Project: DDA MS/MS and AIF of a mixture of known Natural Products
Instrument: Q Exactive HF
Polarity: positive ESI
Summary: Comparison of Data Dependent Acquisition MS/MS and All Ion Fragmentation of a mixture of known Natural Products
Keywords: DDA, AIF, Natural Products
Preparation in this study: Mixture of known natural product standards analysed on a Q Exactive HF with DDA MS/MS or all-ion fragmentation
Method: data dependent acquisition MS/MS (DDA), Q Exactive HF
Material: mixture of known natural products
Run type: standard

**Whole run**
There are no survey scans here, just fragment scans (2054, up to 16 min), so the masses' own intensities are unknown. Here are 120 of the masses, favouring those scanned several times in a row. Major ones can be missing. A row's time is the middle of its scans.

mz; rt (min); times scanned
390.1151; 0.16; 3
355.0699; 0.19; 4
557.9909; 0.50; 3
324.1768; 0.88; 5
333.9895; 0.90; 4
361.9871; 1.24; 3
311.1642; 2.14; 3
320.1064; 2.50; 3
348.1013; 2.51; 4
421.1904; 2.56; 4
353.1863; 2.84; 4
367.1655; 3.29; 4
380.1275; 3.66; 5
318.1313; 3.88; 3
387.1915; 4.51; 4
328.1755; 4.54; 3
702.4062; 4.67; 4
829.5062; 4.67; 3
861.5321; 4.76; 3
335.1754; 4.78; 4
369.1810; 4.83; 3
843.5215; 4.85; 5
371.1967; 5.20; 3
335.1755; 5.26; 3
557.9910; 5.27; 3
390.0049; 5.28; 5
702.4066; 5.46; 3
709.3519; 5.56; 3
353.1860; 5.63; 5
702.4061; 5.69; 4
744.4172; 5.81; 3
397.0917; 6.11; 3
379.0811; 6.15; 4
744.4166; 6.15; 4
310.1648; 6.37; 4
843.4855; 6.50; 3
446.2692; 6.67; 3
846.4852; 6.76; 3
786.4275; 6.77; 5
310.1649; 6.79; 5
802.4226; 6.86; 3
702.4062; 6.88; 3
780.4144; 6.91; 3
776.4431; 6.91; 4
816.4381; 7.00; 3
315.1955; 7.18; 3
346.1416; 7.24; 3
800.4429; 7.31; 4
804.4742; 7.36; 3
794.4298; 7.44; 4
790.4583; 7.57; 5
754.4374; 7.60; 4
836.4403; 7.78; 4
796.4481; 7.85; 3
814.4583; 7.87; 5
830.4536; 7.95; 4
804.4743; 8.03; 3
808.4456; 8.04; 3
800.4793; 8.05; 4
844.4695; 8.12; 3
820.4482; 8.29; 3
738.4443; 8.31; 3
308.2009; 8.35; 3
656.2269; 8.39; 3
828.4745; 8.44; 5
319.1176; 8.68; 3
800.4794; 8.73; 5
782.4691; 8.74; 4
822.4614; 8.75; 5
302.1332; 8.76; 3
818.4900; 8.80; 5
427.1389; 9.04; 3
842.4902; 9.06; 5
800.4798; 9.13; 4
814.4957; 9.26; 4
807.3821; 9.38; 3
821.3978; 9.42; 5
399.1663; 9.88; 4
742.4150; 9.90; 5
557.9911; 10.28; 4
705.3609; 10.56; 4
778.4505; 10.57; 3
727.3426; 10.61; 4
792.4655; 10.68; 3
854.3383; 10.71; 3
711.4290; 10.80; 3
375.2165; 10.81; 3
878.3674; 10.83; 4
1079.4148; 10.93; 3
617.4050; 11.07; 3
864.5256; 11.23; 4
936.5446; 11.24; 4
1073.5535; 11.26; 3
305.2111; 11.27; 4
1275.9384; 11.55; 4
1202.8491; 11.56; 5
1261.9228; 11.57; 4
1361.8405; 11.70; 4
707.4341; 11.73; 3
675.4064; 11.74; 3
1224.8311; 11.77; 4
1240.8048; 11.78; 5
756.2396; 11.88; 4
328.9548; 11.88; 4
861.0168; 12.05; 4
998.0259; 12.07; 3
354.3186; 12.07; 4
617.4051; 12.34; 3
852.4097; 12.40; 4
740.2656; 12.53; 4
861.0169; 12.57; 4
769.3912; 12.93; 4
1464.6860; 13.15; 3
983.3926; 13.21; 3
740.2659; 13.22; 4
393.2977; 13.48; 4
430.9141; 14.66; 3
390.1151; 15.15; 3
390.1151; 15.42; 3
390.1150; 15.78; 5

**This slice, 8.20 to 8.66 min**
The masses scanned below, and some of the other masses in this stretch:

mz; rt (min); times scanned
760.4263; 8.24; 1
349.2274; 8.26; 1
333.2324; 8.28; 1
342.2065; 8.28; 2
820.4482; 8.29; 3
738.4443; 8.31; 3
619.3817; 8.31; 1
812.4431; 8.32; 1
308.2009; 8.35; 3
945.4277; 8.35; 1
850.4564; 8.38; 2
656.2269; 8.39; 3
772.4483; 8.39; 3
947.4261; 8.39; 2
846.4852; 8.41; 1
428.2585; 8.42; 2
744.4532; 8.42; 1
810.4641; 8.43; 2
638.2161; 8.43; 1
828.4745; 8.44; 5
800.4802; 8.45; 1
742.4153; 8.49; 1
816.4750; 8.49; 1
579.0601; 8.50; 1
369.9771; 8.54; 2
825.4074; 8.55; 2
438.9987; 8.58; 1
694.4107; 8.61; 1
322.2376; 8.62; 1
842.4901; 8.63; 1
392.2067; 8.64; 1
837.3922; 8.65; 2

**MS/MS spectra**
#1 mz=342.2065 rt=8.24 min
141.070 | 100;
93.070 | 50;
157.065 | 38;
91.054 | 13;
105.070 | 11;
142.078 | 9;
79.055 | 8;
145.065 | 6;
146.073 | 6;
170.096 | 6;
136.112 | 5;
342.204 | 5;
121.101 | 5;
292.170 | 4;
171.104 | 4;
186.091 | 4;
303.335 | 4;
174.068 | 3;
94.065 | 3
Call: The ion is C21H28NO3+. (p = 0.99). Likely class: Naphthalenes.
Peak assignments:
  79.055: C6H7+
  91.054: C7H7+
  93.070: C7H9+
  105.070: C8H9+
  121.101: C9H13+
  136.112: C9H14N+
  141.070: C11H9+
  145.065: C10H9O+
  157.065: C11H9O+
  170.096: C12H12N+
  292.170: C20H22NO+
  342.204: precursor

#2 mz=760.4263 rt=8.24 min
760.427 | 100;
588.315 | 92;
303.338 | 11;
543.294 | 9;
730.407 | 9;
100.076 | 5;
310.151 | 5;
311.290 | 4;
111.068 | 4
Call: [M+Na]+ of C40H59N5O8; a weak lead is CC(C)CC(NC(=O)C(CCc1ccccc1)NC(=O)CN1CCOCC1)C(=O)NC(Cc1ccccc1)C(=O)NC(CC(C)C)C(=O)C(C)(O)CO or something close to it. (p = 0.69). Likely class: Carboxylic acids and derivatives.
Peak assignments:
  100.076: C5H10NO+
  588.315: C31H43N5NaO5+
  760.427: precursor

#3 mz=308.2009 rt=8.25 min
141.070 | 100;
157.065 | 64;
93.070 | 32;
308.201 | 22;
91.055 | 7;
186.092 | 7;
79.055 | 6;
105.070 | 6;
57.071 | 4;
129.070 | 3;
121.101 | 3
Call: The ion is C21H26NO+. (p = 0.99). Likely class: Naphthalenes.
Peak assignments:
  79.055: C6H7+
  91.055: C7H7+
  93.070: C7H9+
  105.070: C8H9+
  141.070: C11H9+
  157.065: C11H9O+
  186.092: C12H12NO+
  308.201: precursor

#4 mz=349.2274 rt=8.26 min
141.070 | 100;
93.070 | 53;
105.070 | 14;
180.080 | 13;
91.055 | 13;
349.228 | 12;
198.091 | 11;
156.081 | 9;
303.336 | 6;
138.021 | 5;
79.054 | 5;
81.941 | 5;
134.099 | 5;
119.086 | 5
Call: The ion is C23H29N2O+. (p = 0.98). Likely class: Naphthalenes.
Peak assignments:
  79.054: C6H7+
  91.055: C7H7+
  93.070: C7H9+
  105.070: C8H9+
  119.086: C9H11+
  141.070: C11H9+
  156.081: C11H10N+
  180.080: C13H10N+
  198.091: C13H12NO+
  349.228: precursor
Structure candidates for C23H28N2O [M+H]+, most likely first:
  CCCCC12CN3CC(C)(CN(C1)C3c1cccc3ccccc13)C2=O (in silico), p=0.11
  something else, p=0.89

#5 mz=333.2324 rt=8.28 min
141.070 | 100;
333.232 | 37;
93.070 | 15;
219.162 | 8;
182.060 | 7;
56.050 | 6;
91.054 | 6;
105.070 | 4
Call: C23H29N2+; most likely C23H28N2 as [M+H]+. No structure assigned. (p = 0.82).
Peak assignments:
  56.050: C3H6N+
  91.054: C7H7+
  93.070: C7H9+
  141.070: C11H9+
  333.232: precursor

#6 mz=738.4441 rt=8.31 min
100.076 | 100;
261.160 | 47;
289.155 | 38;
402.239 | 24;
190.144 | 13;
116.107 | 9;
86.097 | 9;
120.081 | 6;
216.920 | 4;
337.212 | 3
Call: Comes out with scan 2, and the two masses fit one molecule, C40H59N5O8, as [M+Na]+ there and [M+H]+ here. Likely CC(C)CC(NC(=O)C(CCc1ccccc1)NC(=O)CN1CCOCC1)C(=O)NC(Cc1ccccc1)C(=O)NC(CC(C)C)C(=O)C(C)(O)CO or a close isomer (C40H59N5O8, [M+H]+). (p = 0.74). Likely class: Carboxylic acids and derivatives.
Peak assignments:
  86.097: C5H12N+
  100.076: C5H10NO+
  116.107: C6H14NO+
  120.081: C8H10N+
  190.144: C9H20NO3+
  261.160: C15H21N2O2+
  289.155: C16H21N2O3+
  402.239: C22H32N3O4+

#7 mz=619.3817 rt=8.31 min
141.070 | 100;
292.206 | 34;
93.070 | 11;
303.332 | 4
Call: Small ions: 141.070 C11H9+, 93.070 C7H9+.

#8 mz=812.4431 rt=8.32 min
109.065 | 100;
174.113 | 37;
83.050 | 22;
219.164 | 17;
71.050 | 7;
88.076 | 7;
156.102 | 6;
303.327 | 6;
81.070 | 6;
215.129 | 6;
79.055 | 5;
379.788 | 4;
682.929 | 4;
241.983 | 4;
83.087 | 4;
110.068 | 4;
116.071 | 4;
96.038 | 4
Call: [M+H]+ of C41H65NO15; a weak lead is Midecamycin A3, CCC(=O)OC1CC(=O)OC(C)CC=CC=CC(=O)C(C)CC(CC=O)C(OC2OC(C)C(OC3CC(C)(O)C(OC(=O)CC)C(C)O3)C(N(C)C)C2O)C1OC or something close to it. (p = 0.52).
Peak assignments:
  71.050: C4H7O+
  79.055: C6H7+
  81.070: C6H9+
  83.050: C5H7O+
  88.076: C4H10NO+
  109.065: C7H9O+
  156.102: C8H14NO2+
  174.113: C8H16NO3+
  215.129: C11H19O4+

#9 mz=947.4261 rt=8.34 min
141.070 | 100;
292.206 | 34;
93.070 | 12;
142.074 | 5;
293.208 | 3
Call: Small ions: 141.070 C11H9+, 93.070 C7H9+.

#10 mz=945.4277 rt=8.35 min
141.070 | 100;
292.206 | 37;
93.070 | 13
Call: Small ions: 141.070 C11H9+, 93.070 C7H9+.

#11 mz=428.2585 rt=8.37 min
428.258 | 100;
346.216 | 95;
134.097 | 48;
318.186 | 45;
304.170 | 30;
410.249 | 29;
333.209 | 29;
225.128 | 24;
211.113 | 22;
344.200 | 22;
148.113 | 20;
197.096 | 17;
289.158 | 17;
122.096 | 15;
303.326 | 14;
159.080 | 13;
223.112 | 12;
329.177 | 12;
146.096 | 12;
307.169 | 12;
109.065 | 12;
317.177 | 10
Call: The ion is C29H34NO2+. (p = 0.92). Likely class: Steroids and steroid derivatives.
Peak assignments:
  109.065: C7H9O+
  122.096: C8H12N+
  134.097: C9H12N+
  146.096: C10H12N+
  148.113: C10H14N+
  159.080: C11H11O+
  197.096: C14H13O+
  211.113: C15H15O+
  223.112: C16H15O+
  225.128: C16H17O+
  304.170: C21H22NO+
  307.169: C21H23O2+
  318.186: C22H24NO+
  333.209: C23H27NO+•
  346.216: C24H28NO+ (loss of C5H6O)
  410.249: C29H32NO+ (loss of H2O)
  428.258: precursor

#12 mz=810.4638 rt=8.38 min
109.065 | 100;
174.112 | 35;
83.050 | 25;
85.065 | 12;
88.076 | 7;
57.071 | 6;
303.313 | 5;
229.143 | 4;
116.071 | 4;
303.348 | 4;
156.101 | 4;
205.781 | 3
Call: The ion is C42H68NO14+. (p = 1.00).
Peak assignments:
  57.071: C4H9+
  83.050: C5H7O+
  85.065: C5H9O+
  88.076: C4H10NO+
  109.065: C7H9O+
  174.112: C8H16NO3+

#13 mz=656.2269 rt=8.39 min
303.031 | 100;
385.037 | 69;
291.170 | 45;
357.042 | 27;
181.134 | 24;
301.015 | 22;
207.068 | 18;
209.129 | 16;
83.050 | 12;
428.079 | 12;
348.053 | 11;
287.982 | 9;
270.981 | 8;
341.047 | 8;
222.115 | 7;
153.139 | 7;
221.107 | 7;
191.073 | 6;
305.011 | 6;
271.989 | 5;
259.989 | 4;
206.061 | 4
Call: Small ions: 153.139 C9H17N2+, 83.050 C5H7O+. Candidate ion formulas, none certain: C32H38N3O10S+ 0.28.

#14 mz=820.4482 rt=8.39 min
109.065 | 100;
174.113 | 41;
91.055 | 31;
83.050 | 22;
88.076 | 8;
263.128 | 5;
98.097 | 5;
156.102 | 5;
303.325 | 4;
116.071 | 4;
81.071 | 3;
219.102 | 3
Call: The ion is C43H66NO14+. (p = 0.93). Likely class: Organooxygen compounds.
Peak assignments:
  83.050: C5H7O+
  88.076: C4H10NO+
  91.055: C7H7+
  98.097: C6H12N+
  109.065: C7H9O+
  116.071: C5H10NO2+
  156.102: C8H14NO2+
  174.113: C8H16NO3+
  263.128: C15H19O4+

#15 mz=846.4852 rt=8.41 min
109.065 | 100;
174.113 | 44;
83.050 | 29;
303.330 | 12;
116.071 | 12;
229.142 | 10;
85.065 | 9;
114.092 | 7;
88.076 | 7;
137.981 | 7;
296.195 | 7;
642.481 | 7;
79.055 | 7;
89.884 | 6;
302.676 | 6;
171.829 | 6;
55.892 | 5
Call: C42H72NO16+; most likely C42H71NO16 as [M+H]+. No structure assigned. (p = 0.95).
Peak assignments:
  83.050: C5H7O+
  85.065: C5H9O+
  88.076: C4H10NO+
  109.065: C7H9O+
  114.092: C6H12NO+
  116.071: C5H10NO2+
  174.113: C8H16NO3+

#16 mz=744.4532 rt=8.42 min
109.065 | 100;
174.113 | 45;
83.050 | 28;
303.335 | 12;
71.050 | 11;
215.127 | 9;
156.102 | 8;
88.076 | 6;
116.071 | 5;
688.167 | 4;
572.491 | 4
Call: Ion formula probably C38H66NO13+. (p = 0.65). Likely class: Organooxygen compounds.
Peak assignments:
  71.050: C4H7O+
  83.050: C5H7O+
  88.076: C4H10NO+
  109.065: C7H9O+
  116.071: C5H10NO2+
  156.102: C8H14NO2+
  174.113: C8H16NO3+
  215.127: C11H19O4+

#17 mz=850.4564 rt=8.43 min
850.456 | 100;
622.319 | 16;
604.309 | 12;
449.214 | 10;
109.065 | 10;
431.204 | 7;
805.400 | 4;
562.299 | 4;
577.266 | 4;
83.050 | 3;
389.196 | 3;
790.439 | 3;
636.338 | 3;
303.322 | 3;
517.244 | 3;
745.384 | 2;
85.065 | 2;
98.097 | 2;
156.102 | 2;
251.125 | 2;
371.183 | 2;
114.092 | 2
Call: josamycin, C42H69NO15, [M+Na]+, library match (level 2). SMILES COC1C(OC(C)=O)CC(=O)OC(C)CC=CC=CC(O)C(C)CC(CC=O)C1OC1OC(C)C(OC2CC(C)(O)C(OC(=O)CC(C)C)C(C)O2)C(N(C)C)C1O.
Peak assignments:
  83.050: C5H7O+
  85.065: C5H9O+ (*C(=O)CC(C)C)
  98.097: C6H12N+
  109.065: C7H9O+
  114.092: C6H12NO+
  156.102: C8H14NO2+
  251.125: C12H20NaO4+
  371.183: C20H28NaO5+
  389.196: C22H29O6+
  431.204: C22H32NaO7+
  517.244: C28H37O9+
  562.299: C28H45NNaO9+
  577.266: C30H41O11+
  604.309: C30H47NNaO10+
  790.439: C42H64NO13+
  805.400: C40H62NaO15+ (loss of C2H7N)
  850.456: precursor

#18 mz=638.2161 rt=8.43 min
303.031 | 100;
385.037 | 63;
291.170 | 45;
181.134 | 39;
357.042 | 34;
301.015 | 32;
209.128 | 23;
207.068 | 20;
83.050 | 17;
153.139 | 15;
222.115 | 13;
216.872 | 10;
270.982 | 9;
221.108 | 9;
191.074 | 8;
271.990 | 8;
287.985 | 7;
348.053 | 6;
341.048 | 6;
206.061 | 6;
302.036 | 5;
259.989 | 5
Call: Small ions: 153.139 C9H17N2+, 83.050 C5H7O+.

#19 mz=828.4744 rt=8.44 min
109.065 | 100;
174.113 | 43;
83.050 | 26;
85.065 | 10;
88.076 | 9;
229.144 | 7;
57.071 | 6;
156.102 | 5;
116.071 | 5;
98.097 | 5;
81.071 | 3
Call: Comes out with scan 17, and the two masses fit one molecule, C42H69NO15, as [M+Na]+ there and [M+H]+ here. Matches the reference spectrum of josamycin. Formula C42H69NO15, ion [M+H]+, structure C1(C)OC(OC2C(C)OC(OC3C(CC=O)CC(C)C(O)C=CC=CCC(C)OC(=O)CC(OC(C)=O)C3OC)C(O)C2N(C)C)CC(C)(O)C1OC(=O)CC(C)C.
Peak assignments:
  57.071: C4H9+ (*CC(C)C)
  81.071: C6H9+
  83.050: C5H7O+
  85.065: C5H9O+ (*C(=O)CC(C)C)
  88.076: C4H10NO+
  98.097: C6H12N+
  109.065: C7H9O+
  116.071: C5H10NO2+
  156.102: C8H14NO2+
  174.113: C8H16NO3+
  229.144: C12H21O4+ (*C1CC(C)(O)C(OC(=O)CC(C)C)C(C)O1)

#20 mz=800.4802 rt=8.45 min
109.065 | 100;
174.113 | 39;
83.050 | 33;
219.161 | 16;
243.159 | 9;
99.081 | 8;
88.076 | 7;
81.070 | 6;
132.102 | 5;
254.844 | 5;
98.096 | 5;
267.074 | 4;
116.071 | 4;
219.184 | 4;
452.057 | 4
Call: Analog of Turimycin H-5 (COC1C(O)CC(=O)OC(C)CC=CC=CC(O)C(C)CC(CC=O)C1OC1OC(C)C(OC2CC(C)(O)C(OC(=O)CC(C)C)C(C)O2)C(N(C)C)C1O); mass difference +14.0157, +CH2. Formula C41H69NO14, [M+H]+. Reads as one more CH2 (methylated form or homolog). The formula is firmer than the structure.
Peak assignments:
  81.070: C6H9+
  83.050: C5H7O+
  88.076: C4H10NO+
  98.096: C6H12N+
  99.081: C6H11O+
  109.065: C7H9O+
  116.071: C5H10NO2+
  132.102: C6H14NO2+
  174.113: C8H16NO3+
  243.159: C13H23O4+

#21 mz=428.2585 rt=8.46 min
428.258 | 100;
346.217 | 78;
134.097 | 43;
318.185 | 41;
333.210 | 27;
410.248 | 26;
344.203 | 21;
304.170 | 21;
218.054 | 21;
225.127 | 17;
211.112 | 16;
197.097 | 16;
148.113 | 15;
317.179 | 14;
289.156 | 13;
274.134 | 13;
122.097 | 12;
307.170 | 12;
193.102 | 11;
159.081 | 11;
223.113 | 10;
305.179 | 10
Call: The ion is C29H34NO2+. (p = 0.92). Likely class: Steroids and steroid derivatives.
Peak assignments:
  122.097: C8H12N+
  134.097: C9H12N+
  148.113: C10H14N+
  159.081: C11H11O+
  193.102: C15H13+
  197.097: C14H13O+
  211.112: C15H15O+
  223.113: C16H15O+
  225.127: C16H17O+
  304.170: C21H22NO+
  307.170: C21H23O2+
  317.179: C22H23NO+•
  318.185: C22H24NO+
  333.210: C23H27NO+•
  346.217: C24H28NO+ (loss of C5H6O)
  410.248: C29H32NO+ (loss of H2O)
  428.258: precursor

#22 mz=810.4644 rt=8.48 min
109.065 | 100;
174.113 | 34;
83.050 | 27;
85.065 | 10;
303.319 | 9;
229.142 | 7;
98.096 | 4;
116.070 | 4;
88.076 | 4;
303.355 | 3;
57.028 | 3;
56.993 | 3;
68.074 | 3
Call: Elutes with scan 17, and together they fit one molecule, C42H69NO15, as [M+Na]+ there and [M+H-H2O]+ here. So this ion is probably C42H68NO14+.
Peak assignments:
  83.050: C5H7O+
  85.065: C5H9O+
  98.096: C6H12N+
  109.065: C7H9O+
  116.070: C5H10NO2+
  174.113: C8H16NO3+

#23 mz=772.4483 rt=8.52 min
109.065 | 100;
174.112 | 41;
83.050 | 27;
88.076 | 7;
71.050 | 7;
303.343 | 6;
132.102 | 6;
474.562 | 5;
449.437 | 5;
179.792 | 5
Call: C39H66NO14+; most likely C39H65NO14 as [M+H]+. No structure assigned. (p = 0.96). Likely class: Organooxygen compounds.
Peak assignments:
  71.050: C4H7O+
  83.050: C5H7O+
  88.076: C4H10NO+
  109.065: C7H9O+
  132.102: C6H14NO2+
  174.112: C8H16NO3+
  449.437: C30H57O2+
Structure candidates for C39H65NO14 [M+H]+, most likely first:
  Leucomycin A5, CCCC(=O)OC1C(C)OC(OC2C(C)OC(OC3C(CC=O)CC(C)C(O)C=CC=CCC(C)OC(=O)CC(O)C3OC)C(O)C2N(C)C)CC1(C)O, p=0.45
  COC1C(O)CC(=O)OC(C)CC=CC=CC(O)C(C)CC(CC=O)C1OC1OC(C)C(OC2CC(C)(O)C(OC(=O)C(C)C)C(C)O2)C(N(C)C)C1O (in silico), p=0.04
  something else, p=0.51

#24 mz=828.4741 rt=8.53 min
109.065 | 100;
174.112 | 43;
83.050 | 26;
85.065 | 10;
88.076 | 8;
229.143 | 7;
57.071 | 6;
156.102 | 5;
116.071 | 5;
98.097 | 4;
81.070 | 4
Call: Comes out with scan 17, and the two masses fit one molecule, C42H69NO15, as [M+Na]+ there and [M+H]+ here. josamycin, C42H69NO15, [M+H]+, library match (level 2). SMILES COC1C(OC(C)=O)CC(=O)OC(C)CC=CC=CC(O)C(C)CC(CC=O)C1OC1OC(C)C(OC2CC(C)(O)C(OC(=O)CC(C)C)C(C)O2)C(N(C)C)C1O. Compound class: Organooxygen compounds.
Peak assignments:
  57.071: C4H9+ (*CC(C)C)
  81.070: C6H9+
  83.050: C5H7O+
  85.065: C5H9O+ (*C(=O)CC(C)C)
  88.076: C4H10NO+
  98.097: C6H12N+
  109.065: C7H9O+
  116.071: C5H10NO2+
  156.102: C8H14NO2+
  174.112: C8H16NO3+
  229.143: C12H21O4+ (*C1CC(C)(O)C(OC(=O)CC(C)C)C(C)O1)

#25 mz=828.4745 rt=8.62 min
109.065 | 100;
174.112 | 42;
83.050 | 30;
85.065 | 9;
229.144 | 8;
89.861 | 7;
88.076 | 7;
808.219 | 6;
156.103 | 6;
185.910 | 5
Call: Elutes with scan 17, and the two masses fit one molecule, C42H69NO15, as [M+Na]+ there and [M+H]+ here. [M+H]+, C42H69NO15, COC1C(OC(C)=O)CC(=O)OC(C)CC=CC=CC(O)C(C)CC(CC=O)C1OC1OC(C)C(OC2CC(C)(O)C(OC(=O)CC(C)C)C(C)O2)C(N(C)C)C1O, josamycin [level 2].
Peak assignments:
  83.050: C5H7O+
  85.065: C5H9O+ (*C(=O)CC(C)C)
  88.076: C4H10NO+
  109.065: C7H9O+
  156.103: C8H14NO2+
  174.112: C8H16NO3+
  229.144: C12H21O4+ (*C1CC(C)(O)C(OC(=O)CC(C)C)C(C)O1)

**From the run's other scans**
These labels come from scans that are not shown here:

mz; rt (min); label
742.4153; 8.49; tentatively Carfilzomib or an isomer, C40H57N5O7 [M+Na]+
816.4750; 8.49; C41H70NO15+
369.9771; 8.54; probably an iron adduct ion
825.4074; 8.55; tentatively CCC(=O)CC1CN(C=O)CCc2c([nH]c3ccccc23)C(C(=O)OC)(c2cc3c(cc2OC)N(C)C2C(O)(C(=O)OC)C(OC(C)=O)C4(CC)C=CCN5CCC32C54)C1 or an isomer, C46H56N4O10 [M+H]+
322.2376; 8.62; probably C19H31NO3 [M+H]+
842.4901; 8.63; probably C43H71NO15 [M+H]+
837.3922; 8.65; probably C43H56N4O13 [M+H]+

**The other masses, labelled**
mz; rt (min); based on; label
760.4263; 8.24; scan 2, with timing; probably [M+Na]+ of the molecule that gives 738.4443 (C40H59N5O8)
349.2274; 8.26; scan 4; C23H29N2O+
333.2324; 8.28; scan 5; probably C23H28N2 [M+H]+
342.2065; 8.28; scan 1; C21H28NO3+
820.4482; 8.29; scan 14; C43H66NO14+
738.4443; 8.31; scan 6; likely CC(C)CC(NC(=O)C(CCc1ccccc1)NC(=O)CN1CCOCC1)C(=O)NC(Cc1ccccc1)C(=O)NC(CC(C)C)C(=O)C(C)(O)CO or an isomer, C40H59N5O8 [M+H]+
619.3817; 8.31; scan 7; unassigned
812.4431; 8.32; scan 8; tentatively Midecamycin A3 or an isomer, C41H65NO15 [M+H]+
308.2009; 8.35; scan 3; C21H26NO+
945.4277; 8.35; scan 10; unassigned
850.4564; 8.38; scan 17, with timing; probably [M+Na]+ of the molecule that gives 828.4745 (putatively josamycin)
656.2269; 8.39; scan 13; unassigned
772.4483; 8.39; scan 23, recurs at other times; probably C39H65NO14 [M+H]+ (perhaps background, or a peak's tail)
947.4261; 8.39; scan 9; unassigned
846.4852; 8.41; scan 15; probably C42H71NO16 [M+H]+
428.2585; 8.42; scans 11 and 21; C29H34NO2+
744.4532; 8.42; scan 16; tentatively C38H66NO13+
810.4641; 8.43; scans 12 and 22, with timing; probably [M+H-H2O]+ of the molecule that gives 828.4745 (putatively josamycin)
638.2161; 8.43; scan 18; unassigned
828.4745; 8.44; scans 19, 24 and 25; putatively josamycin, C42H69NO15 [M+H]+
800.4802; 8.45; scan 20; probably C41H69NO14 [M+H]+
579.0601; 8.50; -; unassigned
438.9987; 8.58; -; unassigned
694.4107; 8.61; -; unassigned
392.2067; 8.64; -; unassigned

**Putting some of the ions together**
- At 8.31 min, 2 masses probably come from one molecule, likely CC(C)CC(NC(=O)C(CCc1ccccc1)NC(=O)CN1CCOCC1)C(=O)NC(Cc1ccccc1)C(=O)NC(CC(C)C)C(=O)C(C)(O)CO or an isomer (C40H59N5O8): 738.4443 [M+H]+ and 760.4263 [M+Na]+.
- At 8.44 min, 3 masses probably come from one molecule, putatively josamycin (C42H69NO15): 828.4745 [M+H]+, 850.4564 [M+Na]+ and 810.4641 [M+H-H2O]+.